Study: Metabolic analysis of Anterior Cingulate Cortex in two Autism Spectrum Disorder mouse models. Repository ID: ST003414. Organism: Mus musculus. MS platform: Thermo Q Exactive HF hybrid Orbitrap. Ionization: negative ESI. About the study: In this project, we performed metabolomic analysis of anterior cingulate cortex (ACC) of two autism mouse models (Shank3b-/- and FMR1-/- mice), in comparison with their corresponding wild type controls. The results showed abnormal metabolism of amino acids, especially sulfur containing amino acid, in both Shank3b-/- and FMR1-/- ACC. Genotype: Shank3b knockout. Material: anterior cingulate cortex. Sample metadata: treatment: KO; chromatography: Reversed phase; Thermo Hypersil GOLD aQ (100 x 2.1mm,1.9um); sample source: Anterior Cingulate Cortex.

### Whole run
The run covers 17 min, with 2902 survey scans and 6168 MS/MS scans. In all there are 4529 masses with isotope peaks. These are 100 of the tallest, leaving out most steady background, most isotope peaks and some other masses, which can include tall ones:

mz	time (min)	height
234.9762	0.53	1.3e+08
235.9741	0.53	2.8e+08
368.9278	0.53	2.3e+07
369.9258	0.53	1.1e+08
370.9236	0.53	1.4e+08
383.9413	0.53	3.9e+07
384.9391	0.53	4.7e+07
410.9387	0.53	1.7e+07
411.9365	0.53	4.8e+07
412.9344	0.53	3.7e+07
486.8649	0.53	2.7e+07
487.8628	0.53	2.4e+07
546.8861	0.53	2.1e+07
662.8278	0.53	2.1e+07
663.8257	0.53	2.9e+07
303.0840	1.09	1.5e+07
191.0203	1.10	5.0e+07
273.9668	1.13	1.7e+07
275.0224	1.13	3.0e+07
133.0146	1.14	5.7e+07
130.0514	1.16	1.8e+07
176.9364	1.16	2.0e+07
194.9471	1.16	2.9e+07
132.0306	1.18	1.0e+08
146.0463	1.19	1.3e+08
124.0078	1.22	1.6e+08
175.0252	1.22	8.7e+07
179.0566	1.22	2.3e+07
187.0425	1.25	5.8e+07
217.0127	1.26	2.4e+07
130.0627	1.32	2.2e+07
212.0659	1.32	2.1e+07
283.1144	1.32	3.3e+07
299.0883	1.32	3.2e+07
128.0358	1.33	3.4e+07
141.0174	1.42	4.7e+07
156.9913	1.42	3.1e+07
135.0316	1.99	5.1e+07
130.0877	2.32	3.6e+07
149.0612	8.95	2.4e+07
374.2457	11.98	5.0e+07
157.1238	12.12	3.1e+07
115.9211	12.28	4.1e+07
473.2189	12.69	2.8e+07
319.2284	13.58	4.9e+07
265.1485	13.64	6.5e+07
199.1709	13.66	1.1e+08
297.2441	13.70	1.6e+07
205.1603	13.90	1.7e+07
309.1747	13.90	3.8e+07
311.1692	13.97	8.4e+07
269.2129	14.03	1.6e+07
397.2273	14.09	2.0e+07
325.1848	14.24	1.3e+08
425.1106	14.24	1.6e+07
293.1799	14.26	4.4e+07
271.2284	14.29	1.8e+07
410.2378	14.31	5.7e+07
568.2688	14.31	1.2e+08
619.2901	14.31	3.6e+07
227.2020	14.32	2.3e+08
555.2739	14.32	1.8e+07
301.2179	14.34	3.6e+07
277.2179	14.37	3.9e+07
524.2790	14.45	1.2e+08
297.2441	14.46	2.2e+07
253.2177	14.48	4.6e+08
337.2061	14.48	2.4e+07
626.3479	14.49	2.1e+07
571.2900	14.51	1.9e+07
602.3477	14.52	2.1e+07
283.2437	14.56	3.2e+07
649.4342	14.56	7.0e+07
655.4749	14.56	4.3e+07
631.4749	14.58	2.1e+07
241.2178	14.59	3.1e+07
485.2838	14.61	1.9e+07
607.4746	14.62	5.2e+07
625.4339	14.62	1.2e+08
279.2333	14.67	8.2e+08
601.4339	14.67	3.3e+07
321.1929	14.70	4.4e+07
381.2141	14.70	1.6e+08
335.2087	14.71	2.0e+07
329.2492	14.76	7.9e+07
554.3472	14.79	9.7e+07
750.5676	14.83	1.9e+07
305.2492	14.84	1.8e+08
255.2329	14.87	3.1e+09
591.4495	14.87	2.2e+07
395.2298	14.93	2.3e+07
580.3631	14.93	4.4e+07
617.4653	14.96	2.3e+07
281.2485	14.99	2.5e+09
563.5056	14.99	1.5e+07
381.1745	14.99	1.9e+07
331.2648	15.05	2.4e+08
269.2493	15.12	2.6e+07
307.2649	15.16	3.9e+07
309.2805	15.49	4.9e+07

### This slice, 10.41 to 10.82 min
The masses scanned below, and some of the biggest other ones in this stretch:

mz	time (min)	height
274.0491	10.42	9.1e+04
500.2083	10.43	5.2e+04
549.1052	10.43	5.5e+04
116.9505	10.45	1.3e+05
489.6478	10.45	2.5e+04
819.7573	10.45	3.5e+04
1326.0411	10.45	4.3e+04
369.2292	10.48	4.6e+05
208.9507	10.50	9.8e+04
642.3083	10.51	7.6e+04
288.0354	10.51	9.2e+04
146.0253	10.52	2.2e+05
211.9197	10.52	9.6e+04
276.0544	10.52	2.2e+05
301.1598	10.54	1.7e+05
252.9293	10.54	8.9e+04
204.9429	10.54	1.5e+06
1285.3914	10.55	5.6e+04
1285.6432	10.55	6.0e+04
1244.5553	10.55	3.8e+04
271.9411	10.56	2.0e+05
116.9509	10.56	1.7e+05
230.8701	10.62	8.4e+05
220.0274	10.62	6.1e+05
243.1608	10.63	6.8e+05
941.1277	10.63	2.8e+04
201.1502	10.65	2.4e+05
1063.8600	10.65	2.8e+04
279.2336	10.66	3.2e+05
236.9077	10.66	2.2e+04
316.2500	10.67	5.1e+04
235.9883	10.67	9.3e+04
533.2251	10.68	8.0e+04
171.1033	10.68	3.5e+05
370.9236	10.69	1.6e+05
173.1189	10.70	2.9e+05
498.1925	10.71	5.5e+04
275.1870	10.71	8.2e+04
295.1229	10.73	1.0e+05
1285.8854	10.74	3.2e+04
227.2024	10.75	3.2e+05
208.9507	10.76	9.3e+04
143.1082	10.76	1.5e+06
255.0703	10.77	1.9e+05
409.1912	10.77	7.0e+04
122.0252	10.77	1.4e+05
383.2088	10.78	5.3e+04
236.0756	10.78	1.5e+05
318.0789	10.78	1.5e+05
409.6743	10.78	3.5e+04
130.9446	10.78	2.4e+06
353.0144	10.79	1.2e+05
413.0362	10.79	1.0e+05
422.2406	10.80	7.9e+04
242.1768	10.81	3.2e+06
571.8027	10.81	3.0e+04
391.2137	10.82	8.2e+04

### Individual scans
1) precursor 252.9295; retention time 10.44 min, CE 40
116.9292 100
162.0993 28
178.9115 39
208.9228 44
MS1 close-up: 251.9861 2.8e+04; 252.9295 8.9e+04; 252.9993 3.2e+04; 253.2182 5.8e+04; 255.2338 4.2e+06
Reads as inorganic or metal-containing ion. The spectrum may be mixed.

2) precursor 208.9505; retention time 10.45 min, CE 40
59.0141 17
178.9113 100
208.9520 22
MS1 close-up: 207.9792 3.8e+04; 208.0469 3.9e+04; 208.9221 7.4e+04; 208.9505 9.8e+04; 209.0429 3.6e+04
Reads as inorganic or metal-containing ion. This scan alone may not settle the call. The spectrum may be mixed.

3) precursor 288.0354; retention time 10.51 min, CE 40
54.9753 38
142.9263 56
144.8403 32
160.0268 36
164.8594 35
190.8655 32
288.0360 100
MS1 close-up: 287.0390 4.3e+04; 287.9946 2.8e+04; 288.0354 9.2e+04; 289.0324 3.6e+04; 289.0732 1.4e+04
Reads as inorganic or metal-containing ion.

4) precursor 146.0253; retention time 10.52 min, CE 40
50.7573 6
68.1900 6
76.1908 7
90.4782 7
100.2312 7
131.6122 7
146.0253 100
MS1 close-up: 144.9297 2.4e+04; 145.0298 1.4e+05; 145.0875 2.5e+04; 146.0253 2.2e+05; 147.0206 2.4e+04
Best ion formula, uncertain: C8H4NO2-. This scan alone may not settle the call.

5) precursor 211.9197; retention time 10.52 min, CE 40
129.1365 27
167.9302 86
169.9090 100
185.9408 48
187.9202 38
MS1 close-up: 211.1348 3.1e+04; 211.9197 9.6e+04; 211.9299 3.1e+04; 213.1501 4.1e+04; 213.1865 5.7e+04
Reads as inorganic or metal-containing ion.

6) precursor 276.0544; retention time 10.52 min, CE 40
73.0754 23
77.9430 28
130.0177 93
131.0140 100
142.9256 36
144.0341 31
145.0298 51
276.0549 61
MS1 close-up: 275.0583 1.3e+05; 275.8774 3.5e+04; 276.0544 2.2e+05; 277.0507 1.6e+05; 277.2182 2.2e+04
Ranked ion formulas (unconfirmed): C13H11ClN3O2-, score 0.19. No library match.

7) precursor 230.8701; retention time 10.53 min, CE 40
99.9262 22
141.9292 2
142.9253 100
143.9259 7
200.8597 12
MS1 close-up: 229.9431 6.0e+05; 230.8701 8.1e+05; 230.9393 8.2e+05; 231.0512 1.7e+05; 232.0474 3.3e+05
Reads as inorganic or metal-containing ion. The spectrum may be mixed.

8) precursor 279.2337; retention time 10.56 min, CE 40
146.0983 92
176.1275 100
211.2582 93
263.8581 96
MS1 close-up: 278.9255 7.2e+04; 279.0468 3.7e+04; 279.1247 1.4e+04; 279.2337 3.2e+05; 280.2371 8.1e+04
Best ion formula, uncertain: C18H31O2-. Much of the strong signal is not assigned to this ion.

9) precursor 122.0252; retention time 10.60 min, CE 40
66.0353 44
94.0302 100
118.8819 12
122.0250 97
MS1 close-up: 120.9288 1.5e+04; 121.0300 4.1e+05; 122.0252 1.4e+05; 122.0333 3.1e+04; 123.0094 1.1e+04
Likely formula C6H5NO2 ([M-H]-, ion C6H4NO2-).
Annotated peaks: 66.0353: C4H4N-; 94.0302: C5H4NO-; 122.0250: C6H4NO2- precursor
Possible structures for C6H5NO2 [M-H]- (probability): 1-ethenylpyrrole-2,3-dione, C=CN1C=CC(=O)C1=O (7%); 5-hydroxypyridine-2-carbaldehyde, O=Cc1ccc(O)cn1 (3%); other (90%)

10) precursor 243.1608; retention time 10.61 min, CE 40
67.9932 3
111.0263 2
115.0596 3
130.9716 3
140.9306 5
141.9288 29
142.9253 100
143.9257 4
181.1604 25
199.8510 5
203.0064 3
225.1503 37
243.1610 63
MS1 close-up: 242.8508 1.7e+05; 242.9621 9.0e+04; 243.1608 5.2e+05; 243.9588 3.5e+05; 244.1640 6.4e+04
Composition C13H23O4-; not identified further.

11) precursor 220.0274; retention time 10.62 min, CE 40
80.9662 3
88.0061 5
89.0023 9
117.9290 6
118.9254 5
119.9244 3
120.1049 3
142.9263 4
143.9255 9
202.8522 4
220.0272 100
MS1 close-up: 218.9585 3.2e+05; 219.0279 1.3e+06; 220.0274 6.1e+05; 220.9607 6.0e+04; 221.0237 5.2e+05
Reads as inorganic or metal-containing ion. This scan alone may not settle the call.

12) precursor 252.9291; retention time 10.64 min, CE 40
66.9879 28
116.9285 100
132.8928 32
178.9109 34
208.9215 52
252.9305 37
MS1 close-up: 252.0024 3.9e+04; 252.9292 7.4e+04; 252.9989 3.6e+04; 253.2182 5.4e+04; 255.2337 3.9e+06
Reads as inorganic or metal-containing ion. The spectrum may be mixed.

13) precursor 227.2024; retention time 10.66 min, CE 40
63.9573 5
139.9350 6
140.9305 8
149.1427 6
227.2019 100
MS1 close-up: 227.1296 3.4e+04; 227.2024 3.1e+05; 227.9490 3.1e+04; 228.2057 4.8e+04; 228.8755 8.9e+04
Composition C14H27O2-; not identified further.

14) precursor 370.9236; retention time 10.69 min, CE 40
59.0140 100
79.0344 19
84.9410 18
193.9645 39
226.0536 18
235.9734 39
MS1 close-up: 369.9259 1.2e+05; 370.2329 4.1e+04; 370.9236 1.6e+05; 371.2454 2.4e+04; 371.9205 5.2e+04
Reads as inorganic or metal-containing ion.

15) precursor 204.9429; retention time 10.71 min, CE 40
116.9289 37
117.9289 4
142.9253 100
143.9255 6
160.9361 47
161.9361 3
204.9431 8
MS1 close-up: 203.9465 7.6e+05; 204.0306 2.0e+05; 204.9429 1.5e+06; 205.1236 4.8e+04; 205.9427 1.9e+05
Reads as inorganic or metal-containing ion.

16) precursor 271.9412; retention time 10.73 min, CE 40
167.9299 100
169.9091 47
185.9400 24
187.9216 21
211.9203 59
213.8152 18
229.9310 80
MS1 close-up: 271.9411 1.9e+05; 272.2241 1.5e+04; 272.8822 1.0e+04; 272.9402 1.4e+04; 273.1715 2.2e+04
Reads as inorganic or metal-containing ion.

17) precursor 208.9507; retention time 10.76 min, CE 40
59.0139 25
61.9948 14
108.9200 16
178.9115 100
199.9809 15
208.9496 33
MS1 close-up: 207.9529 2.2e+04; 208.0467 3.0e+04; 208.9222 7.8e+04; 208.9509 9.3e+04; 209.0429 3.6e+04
Reads as inorganic or metal-containing ion. The spectrum may be mixed.

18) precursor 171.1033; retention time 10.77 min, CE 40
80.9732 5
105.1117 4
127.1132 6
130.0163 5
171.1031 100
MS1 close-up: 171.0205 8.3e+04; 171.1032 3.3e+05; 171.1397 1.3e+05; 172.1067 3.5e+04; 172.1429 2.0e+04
Best ion formula, uncertain: C9H15O3-.

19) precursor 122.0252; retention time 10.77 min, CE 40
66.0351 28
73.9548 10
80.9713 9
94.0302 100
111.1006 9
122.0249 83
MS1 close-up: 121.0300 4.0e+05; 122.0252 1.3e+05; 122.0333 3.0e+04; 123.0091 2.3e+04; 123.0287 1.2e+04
Mass differences fit CO to 94.0302. Ranked ion formulas (unconfirmed): C6H4NO2-, score 0.83. The first would be C6H5NO2 as [M-H]-. Assuming C6H4NO2-: assigned product ions: 94.0302 C5H4NO-, 66.0351 C4H4N-. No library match.

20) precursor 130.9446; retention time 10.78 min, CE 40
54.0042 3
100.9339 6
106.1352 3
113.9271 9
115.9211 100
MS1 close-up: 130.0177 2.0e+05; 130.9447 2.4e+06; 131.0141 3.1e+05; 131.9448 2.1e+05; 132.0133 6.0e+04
Reads as inorganic or metal-containing ion.

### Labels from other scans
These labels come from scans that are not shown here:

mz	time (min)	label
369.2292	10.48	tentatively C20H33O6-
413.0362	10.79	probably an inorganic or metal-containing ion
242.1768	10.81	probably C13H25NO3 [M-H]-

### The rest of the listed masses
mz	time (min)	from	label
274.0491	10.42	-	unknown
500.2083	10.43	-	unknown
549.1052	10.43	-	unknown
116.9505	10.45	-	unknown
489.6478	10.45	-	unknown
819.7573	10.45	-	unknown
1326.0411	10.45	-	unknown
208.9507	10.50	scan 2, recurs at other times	probably an inorganic or metal-containing ion (perhaps background, or a peak's tail)
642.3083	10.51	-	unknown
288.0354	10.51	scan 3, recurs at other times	probably an inorganic or metal-containing ion (perhaps background, or a peak's tail)
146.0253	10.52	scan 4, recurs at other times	tentatively C8H4NO2- (perhaps background, or a peak's tail)
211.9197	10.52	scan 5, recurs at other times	probably an inorganic or metal-containing ion (perhaps background, or a peak's tail)
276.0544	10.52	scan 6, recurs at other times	unknown (perhaps background, or a peak's tail)
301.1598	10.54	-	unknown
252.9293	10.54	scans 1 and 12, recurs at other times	probably an inorganic or metal-containing ion (perhaps background, or a peak's tail)
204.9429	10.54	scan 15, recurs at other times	probably an inorganic or metal-containing ion (perhaps background, or a peak's tail)
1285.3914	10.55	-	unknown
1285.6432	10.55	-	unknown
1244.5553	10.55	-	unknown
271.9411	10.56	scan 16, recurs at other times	probably an inorganic or metal-containing ion (perhaps background, or a peak's tail)
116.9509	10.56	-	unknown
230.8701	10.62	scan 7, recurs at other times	probably an inorganic or metal-containing ion (perhaps background, or a peak's tail)
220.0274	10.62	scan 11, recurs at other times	probably an inorganic or metal-containing ion (perhaps background, or a peak's tail)
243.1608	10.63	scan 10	probably C13H23O4-
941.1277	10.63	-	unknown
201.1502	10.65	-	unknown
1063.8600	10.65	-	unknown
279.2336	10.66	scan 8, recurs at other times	tentatively C18H31O2- (the spectrum may be mixed) (perhaps background, or a peak's tail)
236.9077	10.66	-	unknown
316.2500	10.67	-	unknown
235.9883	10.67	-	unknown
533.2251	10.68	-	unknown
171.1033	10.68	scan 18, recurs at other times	tentatively C9H15O3- (perhaps background, or a peak's tail)
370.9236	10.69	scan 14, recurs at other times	probably an inorganic or metal-containing ion (perhaps background, or a peak's tail)
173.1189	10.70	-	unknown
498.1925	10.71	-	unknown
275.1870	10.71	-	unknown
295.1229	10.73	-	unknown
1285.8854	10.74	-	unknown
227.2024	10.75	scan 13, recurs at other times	probably C14H27O2- (perhaps background, or a peak's tail)
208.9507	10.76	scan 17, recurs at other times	probably an inorganic or metal-containing ion (perhaps background, or a peak's tail)
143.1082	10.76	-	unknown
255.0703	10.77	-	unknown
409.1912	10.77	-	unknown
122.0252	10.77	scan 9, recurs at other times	probably C6H5NO2 [M-H]- (perhaps background, or a peak's tail)
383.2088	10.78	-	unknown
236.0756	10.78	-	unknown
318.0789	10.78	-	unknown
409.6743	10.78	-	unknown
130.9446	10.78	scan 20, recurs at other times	probably an inorganic or metal-containing ion (perhaps background, or a peak's tail)
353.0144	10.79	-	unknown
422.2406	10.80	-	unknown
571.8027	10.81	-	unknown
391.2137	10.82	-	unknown